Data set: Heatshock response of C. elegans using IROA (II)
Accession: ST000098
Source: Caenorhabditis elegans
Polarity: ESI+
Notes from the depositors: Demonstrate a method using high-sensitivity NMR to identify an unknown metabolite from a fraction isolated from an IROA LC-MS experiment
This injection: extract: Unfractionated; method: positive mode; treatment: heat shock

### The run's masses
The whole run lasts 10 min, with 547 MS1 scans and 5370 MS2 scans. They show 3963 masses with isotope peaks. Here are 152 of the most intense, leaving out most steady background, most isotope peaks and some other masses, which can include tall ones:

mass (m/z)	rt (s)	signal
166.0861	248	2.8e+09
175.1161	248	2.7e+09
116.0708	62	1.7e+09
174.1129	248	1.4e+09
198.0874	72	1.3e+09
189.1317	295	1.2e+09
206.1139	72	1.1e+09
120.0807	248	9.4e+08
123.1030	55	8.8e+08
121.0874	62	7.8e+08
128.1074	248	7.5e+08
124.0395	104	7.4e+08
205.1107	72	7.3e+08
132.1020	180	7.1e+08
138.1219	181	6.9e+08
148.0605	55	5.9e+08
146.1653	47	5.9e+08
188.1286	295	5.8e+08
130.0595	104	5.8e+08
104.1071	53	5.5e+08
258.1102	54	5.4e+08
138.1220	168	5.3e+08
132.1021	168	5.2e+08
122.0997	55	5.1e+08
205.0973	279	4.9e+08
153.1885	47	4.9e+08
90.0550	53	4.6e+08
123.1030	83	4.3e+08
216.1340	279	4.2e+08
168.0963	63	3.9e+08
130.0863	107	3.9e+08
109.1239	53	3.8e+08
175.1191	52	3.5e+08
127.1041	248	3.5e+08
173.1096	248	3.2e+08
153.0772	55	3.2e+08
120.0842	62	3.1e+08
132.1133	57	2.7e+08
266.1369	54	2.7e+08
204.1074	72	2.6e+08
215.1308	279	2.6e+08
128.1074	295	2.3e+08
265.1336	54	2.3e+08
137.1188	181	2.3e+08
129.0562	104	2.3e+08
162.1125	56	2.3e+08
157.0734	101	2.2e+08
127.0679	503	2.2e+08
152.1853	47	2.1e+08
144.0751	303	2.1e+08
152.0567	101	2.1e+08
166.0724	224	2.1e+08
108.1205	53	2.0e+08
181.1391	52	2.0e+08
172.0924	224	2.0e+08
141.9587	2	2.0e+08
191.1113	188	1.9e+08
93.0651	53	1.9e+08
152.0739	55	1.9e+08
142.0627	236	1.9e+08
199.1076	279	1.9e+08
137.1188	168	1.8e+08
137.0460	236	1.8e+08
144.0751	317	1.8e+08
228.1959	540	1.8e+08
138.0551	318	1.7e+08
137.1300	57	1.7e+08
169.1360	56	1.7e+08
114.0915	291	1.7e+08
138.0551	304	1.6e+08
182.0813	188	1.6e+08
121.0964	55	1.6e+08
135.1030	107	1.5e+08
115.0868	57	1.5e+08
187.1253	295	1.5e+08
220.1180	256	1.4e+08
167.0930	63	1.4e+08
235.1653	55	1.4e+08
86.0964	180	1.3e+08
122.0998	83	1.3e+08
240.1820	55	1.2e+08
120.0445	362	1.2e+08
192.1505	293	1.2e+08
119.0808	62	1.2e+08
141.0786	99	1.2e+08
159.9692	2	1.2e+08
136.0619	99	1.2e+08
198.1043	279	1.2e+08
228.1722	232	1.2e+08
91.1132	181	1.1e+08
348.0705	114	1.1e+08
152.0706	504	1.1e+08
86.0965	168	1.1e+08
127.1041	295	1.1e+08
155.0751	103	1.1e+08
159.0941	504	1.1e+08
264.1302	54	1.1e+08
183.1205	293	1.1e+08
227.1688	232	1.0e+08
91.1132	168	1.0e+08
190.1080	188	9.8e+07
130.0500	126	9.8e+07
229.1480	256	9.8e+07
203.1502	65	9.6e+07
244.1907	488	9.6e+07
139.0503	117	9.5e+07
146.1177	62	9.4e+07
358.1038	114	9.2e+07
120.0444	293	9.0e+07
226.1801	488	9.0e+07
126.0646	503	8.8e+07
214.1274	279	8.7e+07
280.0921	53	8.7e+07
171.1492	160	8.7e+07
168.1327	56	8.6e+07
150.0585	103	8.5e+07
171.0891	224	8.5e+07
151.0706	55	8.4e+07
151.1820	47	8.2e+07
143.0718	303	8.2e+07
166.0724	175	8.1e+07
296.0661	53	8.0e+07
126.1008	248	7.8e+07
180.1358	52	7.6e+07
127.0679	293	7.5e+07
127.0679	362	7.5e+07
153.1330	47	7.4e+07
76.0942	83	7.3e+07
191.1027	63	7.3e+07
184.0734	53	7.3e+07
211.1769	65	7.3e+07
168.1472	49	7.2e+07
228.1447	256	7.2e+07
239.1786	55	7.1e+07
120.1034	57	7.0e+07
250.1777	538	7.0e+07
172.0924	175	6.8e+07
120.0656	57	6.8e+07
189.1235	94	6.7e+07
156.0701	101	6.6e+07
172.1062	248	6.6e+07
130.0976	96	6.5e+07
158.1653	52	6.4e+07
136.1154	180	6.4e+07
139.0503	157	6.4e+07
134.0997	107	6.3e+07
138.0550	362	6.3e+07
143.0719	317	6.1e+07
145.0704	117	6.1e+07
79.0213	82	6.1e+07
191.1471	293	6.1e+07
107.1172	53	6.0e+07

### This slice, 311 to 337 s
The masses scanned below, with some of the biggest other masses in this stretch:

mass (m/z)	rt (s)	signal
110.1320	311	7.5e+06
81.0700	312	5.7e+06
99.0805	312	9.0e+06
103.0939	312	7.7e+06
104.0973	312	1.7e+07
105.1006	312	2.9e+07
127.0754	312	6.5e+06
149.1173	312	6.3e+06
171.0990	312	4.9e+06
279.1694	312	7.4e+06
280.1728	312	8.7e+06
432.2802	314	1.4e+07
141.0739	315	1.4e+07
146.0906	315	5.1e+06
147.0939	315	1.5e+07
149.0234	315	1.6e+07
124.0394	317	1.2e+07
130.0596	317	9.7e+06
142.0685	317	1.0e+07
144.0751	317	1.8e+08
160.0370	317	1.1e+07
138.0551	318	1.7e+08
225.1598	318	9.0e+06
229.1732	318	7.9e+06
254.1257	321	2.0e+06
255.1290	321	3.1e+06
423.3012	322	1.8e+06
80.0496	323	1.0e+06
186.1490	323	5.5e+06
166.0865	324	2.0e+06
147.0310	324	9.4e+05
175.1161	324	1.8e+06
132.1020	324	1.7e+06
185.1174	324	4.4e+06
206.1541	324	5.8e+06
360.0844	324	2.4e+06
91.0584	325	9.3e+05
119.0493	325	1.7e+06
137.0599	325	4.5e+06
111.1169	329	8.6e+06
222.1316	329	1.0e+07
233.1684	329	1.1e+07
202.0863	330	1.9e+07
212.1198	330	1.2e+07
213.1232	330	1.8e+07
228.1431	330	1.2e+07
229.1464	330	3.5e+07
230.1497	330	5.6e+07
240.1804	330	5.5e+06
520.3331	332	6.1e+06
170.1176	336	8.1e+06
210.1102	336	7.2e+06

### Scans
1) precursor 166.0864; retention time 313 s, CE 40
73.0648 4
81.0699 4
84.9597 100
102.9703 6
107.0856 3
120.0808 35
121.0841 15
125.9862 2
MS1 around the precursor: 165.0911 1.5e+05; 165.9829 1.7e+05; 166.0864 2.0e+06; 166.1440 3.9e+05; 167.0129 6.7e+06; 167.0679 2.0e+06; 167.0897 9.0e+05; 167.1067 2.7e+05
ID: Precursor loses CH2O2 to 120.0808. Fragments with one fitting formula: 120.0808 C8H10N+. Possible markers: 120.0808 (phenylalanine immonium).

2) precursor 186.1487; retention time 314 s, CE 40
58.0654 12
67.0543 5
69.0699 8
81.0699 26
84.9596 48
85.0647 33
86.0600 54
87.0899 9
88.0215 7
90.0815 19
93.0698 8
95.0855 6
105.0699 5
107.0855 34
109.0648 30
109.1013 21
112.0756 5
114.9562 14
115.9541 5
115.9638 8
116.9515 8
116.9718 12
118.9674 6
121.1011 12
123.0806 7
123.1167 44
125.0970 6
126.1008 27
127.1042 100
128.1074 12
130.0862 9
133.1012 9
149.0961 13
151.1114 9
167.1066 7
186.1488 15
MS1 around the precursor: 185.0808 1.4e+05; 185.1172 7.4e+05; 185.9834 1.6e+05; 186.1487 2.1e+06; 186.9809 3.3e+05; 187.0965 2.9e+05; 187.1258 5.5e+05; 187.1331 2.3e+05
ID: Ion formula C10H20NO2+; adduct and structure open. Estimated probability 0.99.

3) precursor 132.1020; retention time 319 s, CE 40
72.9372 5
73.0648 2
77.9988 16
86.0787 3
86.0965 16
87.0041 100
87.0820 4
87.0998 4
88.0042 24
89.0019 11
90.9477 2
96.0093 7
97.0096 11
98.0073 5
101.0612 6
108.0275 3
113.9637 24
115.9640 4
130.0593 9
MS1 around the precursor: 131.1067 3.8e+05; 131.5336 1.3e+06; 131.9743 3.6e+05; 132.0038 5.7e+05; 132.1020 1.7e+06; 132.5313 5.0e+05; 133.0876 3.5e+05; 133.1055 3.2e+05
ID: Fragments with one fitting formula: 86.0965 C5H12N+. Possible markers: 86.0965 (leucine or isoleucine immonium). The spectrum may be mixed.

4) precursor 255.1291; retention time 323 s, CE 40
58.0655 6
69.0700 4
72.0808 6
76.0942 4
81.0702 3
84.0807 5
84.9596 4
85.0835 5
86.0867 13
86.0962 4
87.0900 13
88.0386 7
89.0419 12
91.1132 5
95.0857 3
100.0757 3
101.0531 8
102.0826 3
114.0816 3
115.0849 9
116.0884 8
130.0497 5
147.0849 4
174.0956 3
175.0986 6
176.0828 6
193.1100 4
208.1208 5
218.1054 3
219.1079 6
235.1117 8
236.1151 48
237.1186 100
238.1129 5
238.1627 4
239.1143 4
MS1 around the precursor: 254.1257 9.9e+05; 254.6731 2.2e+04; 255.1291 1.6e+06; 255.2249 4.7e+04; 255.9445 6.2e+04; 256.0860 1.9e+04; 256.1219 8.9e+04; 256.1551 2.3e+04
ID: Precursor loses H2O to 237.1186. Fragments with one fitting formula: 72.0808 C4H10N+, 58.0655 C3H8N+.

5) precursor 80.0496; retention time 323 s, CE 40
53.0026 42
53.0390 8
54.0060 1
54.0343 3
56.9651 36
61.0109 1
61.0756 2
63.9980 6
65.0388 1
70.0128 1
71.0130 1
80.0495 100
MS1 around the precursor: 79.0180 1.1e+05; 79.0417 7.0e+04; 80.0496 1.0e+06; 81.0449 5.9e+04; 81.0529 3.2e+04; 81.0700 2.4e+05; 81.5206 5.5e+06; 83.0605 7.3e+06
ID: Ion formula probably C5H6N+. This spectrum alone may not be enough to confirm it.

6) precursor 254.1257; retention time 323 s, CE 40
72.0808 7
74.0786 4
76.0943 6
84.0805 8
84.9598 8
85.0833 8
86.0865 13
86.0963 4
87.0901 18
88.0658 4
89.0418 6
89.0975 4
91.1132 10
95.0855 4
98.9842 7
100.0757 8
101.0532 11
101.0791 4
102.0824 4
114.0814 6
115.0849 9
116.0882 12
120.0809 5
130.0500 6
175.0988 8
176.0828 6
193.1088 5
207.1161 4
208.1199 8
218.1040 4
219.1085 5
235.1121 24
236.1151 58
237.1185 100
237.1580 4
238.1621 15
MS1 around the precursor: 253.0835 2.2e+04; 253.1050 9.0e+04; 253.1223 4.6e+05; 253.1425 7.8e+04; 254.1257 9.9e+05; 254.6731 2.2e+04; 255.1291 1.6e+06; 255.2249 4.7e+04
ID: Precursor loses H2O to 236.1151. Fragments with one fitting formula: 100.0757 C5H10NO+, 84.0805 C5H10N+, 72.0808 C4H10N+.

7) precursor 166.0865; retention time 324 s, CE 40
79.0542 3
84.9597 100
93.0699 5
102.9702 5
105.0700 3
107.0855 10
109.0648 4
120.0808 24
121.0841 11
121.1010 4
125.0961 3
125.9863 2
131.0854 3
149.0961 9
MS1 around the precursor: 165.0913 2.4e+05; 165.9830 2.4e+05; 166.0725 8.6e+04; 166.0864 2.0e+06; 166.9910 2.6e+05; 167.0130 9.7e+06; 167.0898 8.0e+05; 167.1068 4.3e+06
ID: Precursor loses CH2O2 to 120.0808. Fragments with one fitting formula: 120.0808 C8H10N+, 107.0855 C8H11+. Possible markers: 120.0808 (phenylalanine immonium).

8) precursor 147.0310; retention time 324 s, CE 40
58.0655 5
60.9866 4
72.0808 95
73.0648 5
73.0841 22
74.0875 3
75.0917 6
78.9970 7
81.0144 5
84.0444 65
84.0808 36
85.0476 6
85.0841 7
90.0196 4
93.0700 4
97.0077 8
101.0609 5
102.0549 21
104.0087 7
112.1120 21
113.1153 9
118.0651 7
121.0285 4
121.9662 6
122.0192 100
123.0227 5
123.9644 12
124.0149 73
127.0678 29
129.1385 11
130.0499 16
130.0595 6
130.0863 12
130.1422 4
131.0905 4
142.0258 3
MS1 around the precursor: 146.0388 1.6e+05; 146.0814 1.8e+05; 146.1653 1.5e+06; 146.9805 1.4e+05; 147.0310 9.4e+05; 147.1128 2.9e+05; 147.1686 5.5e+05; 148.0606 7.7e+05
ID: Fragments with one fitting formula: 84.0444 C4H6NO+, 58.0655 C3H8N+. Possible markers: 84.0444 (glutamate or glutamine fragment). The spectrum may be mixed.

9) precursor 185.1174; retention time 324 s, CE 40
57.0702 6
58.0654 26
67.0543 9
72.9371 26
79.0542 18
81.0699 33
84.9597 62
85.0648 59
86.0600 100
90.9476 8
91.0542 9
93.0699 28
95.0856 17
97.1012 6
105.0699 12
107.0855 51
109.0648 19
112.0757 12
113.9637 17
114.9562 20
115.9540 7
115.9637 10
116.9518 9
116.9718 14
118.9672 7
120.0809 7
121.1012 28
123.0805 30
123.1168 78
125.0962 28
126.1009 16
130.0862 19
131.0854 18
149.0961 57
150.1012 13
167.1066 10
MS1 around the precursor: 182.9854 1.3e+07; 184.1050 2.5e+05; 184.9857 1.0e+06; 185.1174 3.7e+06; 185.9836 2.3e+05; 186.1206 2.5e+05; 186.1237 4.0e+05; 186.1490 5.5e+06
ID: Fragments: 149.0961 C10H13O+, 123.1168 C9H15+, 107.0855 C8H11+, 85.0648 C5H9O+. Likely formula C10H16O3 ([M+H]+, ion C10H17O3+). Estimated probability 0.78.

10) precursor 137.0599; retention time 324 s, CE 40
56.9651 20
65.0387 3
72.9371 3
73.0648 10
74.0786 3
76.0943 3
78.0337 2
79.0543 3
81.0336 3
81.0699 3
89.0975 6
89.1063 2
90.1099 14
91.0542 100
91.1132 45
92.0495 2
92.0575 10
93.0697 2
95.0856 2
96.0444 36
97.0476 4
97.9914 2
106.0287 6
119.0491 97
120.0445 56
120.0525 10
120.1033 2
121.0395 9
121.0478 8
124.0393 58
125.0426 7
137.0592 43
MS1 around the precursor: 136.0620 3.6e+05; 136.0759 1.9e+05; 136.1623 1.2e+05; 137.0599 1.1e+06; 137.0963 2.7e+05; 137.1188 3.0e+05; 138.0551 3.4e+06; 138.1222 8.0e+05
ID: Likely formula C8H8O2 ([M+H]+, ion C8H9O2+). The spectrum may be mixed.

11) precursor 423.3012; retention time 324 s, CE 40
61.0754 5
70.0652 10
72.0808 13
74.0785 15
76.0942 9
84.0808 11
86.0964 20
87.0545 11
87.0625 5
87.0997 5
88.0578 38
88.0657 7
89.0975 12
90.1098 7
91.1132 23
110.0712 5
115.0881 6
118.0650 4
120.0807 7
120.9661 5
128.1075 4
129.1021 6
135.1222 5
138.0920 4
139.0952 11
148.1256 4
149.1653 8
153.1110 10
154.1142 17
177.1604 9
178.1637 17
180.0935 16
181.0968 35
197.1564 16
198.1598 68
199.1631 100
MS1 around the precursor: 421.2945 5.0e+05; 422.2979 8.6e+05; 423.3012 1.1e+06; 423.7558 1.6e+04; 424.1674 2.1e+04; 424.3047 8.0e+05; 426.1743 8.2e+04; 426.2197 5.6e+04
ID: Fragments with one fitting formula: 120.0807 C8H10N+, 86.0964 C5H12N+, 84.0808 C5H10N+, 72.0808 C4H10N+, 70.0652 C4H8N+. Possible markers: 86.0964 (leucine or isoleucine immonium).

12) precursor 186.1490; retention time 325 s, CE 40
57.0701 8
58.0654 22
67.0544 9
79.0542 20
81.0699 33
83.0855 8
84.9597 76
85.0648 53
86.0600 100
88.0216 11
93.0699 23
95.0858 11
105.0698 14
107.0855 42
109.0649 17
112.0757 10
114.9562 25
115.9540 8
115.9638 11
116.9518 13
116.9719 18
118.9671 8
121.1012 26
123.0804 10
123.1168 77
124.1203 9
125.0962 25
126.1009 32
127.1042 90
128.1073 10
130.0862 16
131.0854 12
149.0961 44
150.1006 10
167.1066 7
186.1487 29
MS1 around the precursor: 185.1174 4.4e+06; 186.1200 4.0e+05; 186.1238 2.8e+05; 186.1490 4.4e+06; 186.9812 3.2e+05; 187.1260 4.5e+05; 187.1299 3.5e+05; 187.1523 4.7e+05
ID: Assigned ions: 123.1168 C9H15+, 107.0855 C8H11+, 85.0648 C5H9O+. Ion formula C10H20NO2+; adduct and structure open. Estimated probability 0.99.

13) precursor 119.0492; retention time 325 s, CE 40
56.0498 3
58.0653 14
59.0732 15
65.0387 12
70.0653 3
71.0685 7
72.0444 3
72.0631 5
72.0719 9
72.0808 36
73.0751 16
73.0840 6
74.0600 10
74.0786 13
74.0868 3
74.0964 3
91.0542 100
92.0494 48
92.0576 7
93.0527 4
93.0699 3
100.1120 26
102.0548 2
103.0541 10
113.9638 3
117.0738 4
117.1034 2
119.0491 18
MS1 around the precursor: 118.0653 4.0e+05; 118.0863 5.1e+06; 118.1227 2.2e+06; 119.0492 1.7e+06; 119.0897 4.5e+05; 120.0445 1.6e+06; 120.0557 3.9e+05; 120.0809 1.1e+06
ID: Comes out with scan 10, and the two masses fit one molecule, C8H8O2, as [M+H]+ there and [M+H-H2O]+ here. So this ion is probably C8H7O+.

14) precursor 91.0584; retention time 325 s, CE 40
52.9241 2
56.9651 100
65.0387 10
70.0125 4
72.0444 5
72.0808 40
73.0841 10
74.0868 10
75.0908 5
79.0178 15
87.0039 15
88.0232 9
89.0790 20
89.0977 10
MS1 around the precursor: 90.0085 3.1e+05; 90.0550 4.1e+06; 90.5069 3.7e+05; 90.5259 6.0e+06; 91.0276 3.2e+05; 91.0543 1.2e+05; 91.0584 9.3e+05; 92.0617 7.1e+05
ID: Unassigned. The spectrum may be mixed.

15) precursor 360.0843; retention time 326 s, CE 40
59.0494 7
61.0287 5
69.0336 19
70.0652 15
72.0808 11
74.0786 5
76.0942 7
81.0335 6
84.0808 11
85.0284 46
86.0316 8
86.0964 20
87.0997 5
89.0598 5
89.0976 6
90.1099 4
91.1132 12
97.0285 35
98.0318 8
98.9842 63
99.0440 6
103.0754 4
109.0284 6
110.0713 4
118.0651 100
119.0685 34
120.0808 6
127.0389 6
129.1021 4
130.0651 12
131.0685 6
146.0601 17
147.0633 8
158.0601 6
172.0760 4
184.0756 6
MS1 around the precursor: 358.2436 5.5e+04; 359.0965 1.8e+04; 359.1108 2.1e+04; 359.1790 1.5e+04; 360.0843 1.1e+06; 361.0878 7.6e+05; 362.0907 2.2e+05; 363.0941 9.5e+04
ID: Fragments with one fitting formula: 118.0651 C8H8N+, 97.0285 C5H5O2+, 86.0964 C5H12N+, 85.0284 C4H5O2+, 69.0336 C4H5O+.

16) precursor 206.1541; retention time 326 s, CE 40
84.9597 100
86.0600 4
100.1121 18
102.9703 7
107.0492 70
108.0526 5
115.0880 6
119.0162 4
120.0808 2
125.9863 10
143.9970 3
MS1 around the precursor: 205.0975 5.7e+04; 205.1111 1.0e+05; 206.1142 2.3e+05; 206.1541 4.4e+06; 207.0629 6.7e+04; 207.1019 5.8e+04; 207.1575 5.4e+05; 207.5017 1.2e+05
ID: Assigned ions: 107.0492 C7H7O+, 100.1121 C6H14N+. Likely formula C13H19NO ([M+H]+, ion C13H20NO+). Much of the strong signal is not assigned to this ion.

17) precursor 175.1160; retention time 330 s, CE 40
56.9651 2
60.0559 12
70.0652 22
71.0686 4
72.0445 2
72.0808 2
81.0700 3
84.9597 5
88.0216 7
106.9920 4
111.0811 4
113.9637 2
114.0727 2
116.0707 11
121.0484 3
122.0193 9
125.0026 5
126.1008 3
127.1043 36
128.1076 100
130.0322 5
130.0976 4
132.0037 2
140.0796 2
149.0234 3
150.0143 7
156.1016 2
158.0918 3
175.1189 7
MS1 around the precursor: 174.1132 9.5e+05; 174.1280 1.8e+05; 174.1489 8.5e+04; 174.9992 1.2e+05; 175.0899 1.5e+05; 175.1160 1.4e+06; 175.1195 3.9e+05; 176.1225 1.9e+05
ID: Likely formula C8H15NO3 ([M+H]+, ion C8H16NO3+). The selected precursor is its M+1 isotope peak. Estimated probability 0.83.

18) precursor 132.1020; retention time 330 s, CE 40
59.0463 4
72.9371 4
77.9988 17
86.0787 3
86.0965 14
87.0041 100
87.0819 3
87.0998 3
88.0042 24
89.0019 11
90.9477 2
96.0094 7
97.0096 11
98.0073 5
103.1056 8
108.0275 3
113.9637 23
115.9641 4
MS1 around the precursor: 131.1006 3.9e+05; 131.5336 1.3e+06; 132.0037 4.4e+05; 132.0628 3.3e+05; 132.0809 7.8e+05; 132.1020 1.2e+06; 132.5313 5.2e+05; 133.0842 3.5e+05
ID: Fragments with one fitting formula: 86.0965 C5H12N+. The spectrum may be mixed.

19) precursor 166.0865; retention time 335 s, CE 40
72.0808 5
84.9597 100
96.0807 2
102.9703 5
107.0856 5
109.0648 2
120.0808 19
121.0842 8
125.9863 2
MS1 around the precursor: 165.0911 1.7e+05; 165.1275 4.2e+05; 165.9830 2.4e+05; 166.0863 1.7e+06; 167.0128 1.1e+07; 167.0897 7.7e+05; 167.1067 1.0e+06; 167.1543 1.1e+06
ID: Precursor loses CH2O2 to 120.0808. Fragments with one fitting formula: 120.0808 C8H10N+, 72.0808 C4H10N+. Possible markers: 120.0808 (phenylalanine immonium).

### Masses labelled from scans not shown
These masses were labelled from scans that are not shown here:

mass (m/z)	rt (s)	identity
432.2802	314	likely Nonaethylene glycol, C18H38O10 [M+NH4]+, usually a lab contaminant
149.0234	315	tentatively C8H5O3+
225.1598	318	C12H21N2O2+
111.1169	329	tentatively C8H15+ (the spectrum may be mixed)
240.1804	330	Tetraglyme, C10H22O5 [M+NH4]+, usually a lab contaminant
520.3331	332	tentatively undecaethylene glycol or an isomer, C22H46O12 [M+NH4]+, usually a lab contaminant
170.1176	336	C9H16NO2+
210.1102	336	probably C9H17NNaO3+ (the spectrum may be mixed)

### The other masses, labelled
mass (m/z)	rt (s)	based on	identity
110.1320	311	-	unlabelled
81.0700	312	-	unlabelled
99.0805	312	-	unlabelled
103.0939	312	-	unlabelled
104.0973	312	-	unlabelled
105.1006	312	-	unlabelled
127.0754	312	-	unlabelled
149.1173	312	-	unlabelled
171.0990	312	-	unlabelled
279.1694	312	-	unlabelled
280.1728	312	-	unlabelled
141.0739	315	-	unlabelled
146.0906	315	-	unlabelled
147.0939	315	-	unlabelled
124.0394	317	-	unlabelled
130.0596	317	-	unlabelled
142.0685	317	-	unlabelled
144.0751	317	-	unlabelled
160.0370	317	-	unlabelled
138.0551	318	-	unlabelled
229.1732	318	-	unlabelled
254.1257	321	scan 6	unlabelled
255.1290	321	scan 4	unlabelled
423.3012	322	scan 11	unlabelled
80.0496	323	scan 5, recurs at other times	tentatively C5H6N+ (perhaps background, or a peak's tail)
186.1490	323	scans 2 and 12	C10H20NO2+
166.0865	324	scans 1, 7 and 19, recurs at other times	unlabelled (perhaps background, or a peak's tail)
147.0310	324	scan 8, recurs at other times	unlabelled (perhaps background, or a peak's tail)
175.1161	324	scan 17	perhaps an isotope peak of C8H16NO3+
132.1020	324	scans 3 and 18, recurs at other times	unlabelled (perhaps background, or a peak's tail)
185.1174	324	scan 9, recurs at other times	probably C10H16O3 [M+H]+ (perhaps background, or a peak's tail)
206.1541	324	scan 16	probably C13H19NO [M+H]+ (the spectrum may be mixed)
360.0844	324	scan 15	unlabelled
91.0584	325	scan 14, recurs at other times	unlabelled (perhaps background, or a peak's tail)
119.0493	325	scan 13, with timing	probably [M+H-H2O]+ of the molecule that gives 137.0599 (C8H8O2)
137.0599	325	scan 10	probably C8H8O2 [M+H]+ (the spectrum may be mixed)
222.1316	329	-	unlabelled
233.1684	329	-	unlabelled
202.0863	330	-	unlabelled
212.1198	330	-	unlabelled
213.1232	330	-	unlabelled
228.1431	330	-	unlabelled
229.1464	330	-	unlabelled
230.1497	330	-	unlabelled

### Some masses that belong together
- At 325 s, 2 masses probably come from one molecule, C8H8O2: 137.0599 [M+H]+ and 119.0493 [M+H-H2O]+.